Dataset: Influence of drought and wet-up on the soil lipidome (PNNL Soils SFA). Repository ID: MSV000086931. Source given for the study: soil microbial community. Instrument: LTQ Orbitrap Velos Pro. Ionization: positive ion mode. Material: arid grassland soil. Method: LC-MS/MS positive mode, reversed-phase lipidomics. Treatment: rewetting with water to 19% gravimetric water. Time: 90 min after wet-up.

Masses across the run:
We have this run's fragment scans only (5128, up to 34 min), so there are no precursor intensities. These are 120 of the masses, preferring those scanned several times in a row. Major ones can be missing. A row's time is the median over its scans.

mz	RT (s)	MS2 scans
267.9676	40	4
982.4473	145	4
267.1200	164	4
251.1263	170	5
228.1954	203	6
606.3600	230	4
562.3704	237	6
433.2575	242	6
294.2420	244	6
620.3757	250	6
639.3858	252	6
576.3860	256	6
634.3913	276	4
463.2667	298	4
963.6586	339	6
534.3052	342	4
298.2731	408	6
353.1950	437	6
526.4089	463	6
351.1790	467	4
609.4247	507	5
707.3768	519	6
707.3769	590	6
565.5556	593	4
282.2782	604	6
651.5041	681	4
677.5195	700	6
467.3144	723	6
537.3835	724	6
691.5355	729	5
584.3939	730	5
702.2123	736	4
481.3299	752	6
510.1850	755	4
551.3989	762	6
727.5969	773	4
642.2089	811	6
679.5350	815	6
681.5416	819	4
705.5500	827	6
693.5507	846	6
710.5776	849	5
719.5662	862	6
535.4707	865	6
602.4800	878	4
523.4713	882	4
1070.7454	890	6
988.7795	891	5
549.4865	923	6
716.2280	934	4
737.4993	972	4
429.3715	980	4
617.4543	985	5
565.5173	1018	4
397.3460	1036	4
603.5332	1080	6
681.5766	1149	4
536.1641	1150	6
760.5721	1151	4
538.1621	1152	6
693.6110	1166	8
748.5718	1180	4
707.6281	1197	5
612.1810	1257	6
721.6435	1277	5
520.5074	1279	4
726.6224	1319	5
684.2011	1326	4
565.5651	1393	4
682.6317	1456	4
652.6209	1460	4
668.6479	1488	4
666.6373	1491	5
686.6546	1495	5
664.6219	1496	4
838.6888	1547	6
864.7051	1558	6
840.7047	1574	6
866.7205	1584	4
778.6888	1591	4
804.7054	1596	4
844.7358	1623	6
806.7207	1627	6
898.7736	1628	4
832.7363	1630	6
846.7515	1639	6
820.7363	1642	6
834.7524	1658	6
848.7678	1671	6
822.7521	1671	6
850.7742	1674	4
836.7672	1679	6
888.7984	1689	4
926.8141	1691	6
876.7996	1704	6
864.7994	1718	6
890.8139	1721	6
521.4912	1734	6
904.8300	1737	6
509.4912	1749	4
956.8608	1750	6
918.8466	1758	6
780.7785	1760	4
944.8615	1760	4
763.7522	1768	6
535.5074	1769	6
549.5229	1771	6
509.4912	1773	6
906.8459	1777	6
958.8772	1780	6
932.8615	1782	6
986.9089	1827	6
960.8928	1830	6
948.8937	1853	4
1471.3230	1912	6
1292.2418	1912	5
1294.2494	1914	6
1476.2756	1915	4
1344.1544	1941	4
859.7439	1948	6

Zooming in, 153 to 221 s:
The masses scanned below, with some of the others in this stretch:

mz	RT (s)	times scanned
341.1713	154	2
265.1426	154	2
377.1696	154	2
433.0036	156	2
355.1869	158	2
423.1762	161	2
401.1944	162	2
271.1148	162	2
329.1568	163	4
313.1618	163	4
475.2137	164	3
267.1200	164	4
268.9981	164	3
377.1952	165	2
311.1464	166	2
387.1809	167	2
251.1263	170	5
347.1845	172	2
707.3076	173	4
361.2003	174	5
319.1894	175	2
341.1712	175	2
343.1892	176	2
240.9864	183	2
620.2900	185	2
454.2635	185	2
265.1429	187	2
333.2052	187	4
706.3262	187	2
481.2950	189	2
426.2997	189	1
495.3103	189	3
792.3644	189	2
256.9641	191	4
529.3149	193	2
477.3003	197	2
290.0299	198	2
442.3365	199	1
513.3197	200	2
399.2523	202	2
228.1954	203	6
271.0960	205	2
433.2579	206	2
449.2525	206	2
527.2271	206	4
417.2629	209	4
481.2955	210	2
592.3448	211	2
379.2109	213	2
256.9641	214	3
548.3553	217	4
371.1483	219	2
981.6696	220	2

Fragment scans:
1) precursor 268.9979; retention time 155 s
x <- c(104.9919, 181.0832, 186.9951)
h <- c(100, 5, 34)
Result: Reads as salt cluster ion (C6H9O6Na4+). This scan alone may not settle the call.

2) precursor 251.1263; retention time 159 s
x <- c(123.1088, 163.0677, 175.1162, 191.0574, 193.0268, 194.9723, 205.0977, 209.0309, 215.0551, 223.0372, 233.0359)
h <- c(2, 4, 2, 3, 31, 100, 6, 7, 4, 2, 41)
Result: Tentative composition C14H19O4+. This scan alone may not settle the call. Much of the strong signal is not assigned to this ion.

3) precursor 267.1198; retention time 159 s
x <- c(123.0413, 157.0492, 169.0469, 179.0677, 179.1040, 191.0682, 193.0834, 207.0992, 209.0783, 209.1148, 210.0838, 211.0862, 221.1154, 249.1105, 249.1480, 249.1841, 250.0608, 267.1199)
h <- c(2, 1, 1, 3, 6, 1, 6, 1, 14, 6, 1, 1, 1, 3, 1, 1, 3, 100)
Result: Precursor loses H2O to 249.1105. Fragments: 209.1148 C10H18NaO3+, 209.0783 C9H14NaO4+, 193.0834 C9H14NaO3+, 179.1040 C9H16NaO2+. Tentative composition C12H20NaO5+.

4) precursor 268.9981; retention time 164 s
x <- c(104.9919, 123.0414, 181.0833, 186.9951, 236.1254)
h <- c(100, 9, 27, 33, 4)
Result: Reads as salt cluster ion (C6H9O6Na4+). This scan alone may not settle the call.

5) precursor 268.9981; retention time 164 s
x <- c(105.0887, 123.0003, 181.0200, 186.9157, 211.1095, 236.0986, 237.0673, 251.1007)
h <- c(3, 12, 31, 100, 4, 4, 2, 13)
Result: Reads as salt cluster ion (C6H9O6Na4+). This scan alone may not settle the call.

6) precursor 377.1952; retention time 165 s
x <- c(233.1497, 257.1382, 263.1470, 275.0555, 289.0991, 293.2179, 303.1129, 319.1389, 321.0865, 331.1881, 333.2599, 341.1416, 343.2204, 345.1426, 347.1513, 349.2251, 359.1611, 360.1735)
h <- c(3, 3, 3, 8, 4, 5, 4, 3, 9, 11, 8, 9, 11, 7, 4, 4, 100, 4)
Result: Composition C21H29O6+; not identified further. This scan alone may not settle the call. Much of the strong signal is not assigned to this ion.

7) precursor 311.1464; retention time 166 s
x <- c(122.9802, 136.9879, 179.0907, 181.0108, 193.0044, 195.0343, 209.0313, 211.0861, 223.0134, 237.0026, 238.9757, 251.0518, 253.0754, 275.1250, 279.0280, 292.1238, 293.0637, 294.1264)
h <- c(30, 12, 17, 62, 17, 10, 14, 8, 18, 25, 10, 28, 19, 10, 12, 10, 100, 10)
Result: Tentative composition C14H24NaO6+. This scan alone may not settle the call. Much of the strong signal is not assigned to this ion.

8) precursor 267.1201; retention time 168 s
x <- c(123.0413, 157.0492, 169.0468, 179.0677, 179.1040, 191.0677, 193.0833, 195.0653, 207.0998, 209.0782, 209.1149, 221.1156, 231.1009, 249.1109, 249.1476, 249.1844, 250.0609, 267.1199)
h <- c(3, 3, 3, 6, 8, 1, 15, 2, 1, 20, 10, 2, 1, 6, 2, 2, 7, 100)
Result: Fragments: 209.1149 C10H18NaO3+, 209.0782 C9H14NaO4+, 193.0833 C9H14NaO3+. Tentative composition C12H20NaO5+.

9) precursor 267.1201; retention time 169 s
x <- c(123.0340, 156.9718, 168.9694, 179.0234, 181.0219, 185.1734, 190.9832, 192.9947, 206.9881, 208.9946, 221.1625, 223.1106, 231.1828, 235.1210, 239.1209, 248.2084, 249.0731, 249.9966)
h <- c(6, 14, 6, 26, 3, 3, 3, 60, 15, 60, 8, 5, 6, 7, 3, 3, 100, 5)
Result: Tentative composition C12H20NaO5+. This scan alone may not settle the call. Much of the strong signal is not assigned to this ion.

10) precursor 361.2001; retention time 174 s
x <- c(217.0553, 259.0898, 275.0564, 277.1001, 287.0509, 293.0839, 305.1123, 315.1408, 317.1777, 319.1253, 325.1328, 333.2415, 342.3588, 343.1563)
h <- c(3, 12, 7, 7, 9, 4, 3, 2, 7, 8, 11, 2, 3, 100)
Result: Composition C21H29O5+; not identified further. This scan alone may not settle the call. Much of the strong signal is not assigned to this ion.

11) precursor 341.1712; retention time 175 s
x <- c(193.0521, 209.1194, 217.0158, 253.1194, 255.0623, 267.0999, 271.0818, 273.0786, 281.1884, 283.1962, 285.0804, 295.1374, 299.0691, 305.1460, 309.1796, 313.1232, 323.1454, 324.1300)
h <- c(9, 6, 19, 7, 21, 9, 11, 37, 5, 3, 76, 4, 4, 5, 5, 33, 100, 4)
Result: Composition C19H26NaO4+; not identified further. Another ion of the same compound would help confirm this. Much of the strong signal is not assigned to this ion.

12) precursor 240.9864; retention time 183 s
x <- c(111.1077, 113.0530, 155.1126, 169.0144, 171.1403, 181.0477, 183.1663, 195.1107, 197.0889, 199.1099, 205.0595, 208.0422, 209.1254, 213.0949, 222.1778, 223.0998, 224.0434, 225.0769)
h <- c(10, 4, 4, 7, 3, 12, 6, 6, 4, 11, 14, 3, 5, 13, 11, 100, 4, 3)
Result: Reads as inorganic or metal-containing ion. This scan alone may not settle the call.

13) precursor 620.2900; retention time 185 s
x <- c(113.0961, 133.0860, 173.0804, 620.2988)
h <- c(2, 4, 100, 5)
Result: Tentative composition C28H46NO14+. This scan alone may not settle the call.

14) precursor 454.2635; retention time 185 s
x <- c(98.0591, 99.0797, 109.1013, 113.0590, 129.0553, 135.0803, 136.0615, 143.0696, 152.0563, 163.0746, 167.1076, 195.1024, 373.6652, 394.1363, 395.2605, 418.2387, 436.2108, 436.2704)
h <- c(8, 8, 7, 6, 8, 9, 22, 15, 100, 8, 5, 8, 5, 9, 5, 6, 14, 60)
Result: Small ions: 135.0803 C9H11O+, 109.1013 C8H13+. No confident formula. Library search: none.

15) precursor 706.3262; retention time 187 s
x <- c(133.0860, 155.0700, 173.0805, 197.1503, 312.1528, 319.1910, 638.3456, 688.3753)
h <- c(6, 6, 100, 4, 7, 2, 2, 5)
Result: Small ions: 155.0700 C8H11O3+, 133.0860 C6H13O3+. No confident formula. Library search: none.

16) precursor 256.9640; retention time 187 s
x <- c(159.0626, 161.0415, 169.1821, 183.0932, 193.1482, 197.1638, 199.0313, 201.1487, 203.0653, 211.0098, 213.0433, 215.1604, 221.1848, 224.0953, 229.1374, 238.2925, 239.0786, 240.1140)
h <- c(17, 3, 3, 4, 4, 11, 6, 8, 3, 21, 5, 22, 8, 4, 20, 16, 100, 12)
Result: Reads as inorganic or metal-containing ion. This scan alone may not settle the call.

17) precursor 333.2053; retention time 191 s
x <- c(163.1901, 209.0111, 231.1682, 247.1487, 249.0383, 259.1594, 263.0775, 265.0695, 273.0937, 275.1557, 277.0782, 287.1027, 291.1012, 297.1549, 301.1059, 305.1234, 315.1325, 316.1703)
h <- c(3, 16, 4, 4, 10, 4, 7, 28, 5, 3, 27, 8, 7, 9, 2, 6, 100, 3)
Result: Composition C20H29O4+; not identified further. This scan alone may not settle the call. Much of the strong signal is not assigned to this ion.

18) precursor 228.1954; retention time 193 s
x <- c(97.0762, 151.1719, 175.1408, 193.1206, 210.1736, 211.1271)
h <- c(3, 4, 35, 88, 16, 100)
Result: Tentative composition C13H26NO2+. This scan alone may not settle the call. Much of the strong signal is not assigned to this ion.

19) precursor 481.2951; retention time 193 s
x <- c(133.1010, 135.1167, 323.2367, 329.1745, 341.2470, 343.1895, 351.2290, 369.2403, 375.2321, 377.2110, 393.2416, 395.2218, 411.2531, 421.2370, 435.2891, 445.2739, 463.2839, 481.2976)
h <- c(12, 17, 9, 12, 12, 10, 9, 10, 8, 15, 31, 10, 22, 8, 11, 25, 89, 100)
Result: Precursor loses H2O to 463.2839, 2 H2O to 445.2739, CH2O2 to 435.2891. Formula candidates: C30H41O5+ 0.89. Assuming C30H41O5+: fragments: 463.2839 C30H39O4+, 393.2416 C26H33O3+. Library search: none.

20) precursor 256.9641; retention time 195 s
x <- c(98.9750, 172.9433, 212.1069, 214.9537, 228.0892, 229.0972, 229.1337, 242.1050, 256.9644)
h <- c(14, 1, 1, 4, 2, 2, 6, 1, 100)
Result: Reads as inorganic or metal-containing ion.

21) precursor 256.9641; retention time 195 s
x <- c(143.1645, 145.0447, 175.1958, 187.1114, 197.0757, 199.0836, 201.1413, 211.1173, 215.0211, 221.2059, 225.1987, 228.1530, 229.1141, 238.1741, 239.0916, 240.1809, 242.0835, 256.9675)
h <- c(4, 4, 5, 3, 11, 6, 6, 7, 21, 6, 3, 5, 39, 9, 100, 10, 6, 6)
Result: Reads as inorganic or metal-containing ion. This scan alone may not settle the call.

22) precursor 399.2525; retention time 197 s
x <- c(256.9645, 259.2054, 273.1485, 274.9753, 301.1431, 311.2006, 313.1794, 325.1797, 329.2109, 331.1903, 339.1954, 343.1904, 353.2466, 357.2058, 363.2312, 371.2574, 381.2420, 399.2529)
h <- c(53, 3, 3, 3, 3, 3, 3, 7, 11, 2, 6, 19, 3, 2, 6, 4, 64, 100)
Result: Precursor loses H2O to 381.2420, C4H8 to 343.1904. Fragment formulas: 381.2420 C25H33O3+, 343.1904 C21H27O4+, 329.2109 C21H29O3+. C25H35O4+; most likely C25H34O4 as [M+H]+. No structure assigned.
Possible structures for C25H34O4 [M+H]+ (probability):
  C=C(C)C1CC23C(=O)C(C(=O)C(C)C)=C(O)C(CC=C(C)C)(CC2C1(C)C)C3=O (14%)
  CC(C)=CCC1(CC=C(C)C)C(=O)C(C(=O)C(C)C)=C(O)C2=C1OC(C)(C)C=C2 (5%)
  none of these (81%)

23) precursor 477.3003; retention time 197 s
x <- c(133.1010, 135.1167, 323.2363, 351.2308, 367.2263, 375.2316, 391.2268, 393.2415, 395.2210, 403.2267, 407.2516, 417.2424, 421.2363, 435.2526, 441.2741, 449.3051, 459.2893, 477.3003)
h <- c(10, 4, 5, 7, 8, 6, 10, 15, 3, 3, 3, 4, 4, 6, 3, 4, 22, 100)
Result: Precursor loses H2O to 459.2893, CO to 449.3051, C3H6 to 435.2526, C4H8 to 421.2363. Tentative composition C31H41O4+. Possibly formed in the source.

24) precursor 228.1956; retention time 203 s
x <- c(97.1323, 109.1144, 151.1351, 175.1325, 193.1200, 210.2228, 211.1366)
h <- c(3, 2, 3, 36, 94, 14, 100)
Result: Tentative composition C13H26NO2+. Much of the strong signal is not assigned to this ion.

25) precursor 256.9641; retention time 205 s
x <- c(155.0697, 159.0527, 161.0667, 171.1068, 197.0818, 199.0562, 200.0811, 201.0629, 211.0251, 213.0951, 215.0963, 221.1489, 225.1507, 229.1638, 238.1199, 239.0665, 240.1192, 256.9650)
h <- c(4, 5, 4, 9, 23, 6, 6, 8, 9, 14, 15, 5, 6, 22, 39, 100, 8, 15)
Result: Reads as inorganic or metal-containing ion. This scan alone may not settle the call.

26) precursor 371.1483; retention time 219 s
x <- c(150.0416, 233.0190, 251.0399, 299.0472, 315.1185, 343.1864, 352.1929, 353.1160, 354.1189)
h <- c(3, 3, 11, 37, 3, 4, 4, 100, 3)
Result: Composition C21H23O6+; not identified further. This scan alone may not settle the call. Much of the strong signal is not assigned to this ion.

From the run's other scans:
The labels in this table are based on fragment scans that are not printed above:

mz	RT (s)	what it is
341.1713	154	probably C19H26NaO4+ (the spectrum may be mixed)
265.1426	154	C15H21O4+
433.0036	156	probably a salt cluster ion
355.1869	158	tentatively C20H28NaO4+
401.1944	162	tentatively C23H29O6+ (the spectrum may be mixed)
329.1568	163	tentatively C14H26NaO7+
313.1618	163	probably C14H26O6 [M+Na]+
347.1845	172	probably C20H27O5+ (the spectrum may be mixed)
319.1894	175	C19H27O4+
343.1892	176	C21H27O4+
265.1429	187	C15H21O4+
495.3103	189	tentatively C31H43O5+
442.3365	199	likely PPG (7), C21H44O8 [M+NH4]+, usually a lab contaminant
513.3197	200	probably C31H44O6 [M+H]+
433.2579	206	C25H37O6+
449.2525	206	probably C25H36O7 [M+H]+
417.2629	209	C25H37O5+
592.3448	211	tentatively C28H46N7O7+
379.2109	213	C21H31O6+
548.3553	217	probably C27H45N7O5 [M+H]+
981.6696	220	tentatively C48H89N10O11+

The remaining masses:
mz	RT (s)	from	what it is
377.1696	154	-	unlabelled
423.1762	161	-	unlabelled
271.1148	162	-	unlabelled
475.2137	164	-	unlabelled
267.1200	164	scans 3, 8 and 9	tentatively C12H20NaO5+
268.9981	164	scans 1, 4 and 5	probably a salt cluster ion
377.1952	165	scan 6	probably C21H29O6+ (the spectrum may be mixed)
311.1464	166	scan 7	tentatively C14H24NaO6+ (the spectrum may be mixed)
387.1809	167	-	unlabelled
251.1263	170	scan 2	tentatively C14H19O4+ (the spectrum may be mixed)
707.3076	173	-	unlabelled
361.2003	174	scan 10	probably C21H29O5+ (the spectrum may be mixed)
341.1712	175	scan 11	probably C19H26NaO4+ (the spectrum may be mixed)
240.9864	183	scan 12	probably an inorganic or metal-containing ion
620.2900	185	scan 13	tentatively C28H46NO14+
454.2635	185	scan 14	unlabelled
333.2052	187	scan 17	probably C20H29O4+ (the spectrum may be mixed)
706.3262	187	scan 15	unlabelled
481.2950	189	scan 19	unlabelled
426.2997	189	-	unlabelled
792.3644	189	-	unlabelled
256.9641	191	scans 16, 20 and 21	probably an inorganic or metal-containing ion
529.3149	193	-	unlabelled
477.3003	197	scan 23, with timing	probably [M+H-2H2O]+ of the molecule that gives 513.3197 (C31H44O6)
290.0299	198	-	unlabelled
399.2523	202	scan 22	probably C25H34O4 [M+H]+
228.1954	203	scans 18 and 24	tentatively C13H26NO2+ (the spectrum may be mixed)
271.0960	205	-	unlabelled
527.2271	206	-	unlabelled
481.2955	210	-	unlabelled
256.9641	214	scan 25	probably an inorganic or metal-containing ion
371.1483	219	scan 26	probably C21H23O6+ (the spectrum may be mixed)

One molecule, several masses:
- At 200 s, 2 masses probably come from one molecule, C31H44O6: 513.3197 [M+H]+ and 477.3003 [M+H-2H2O]+.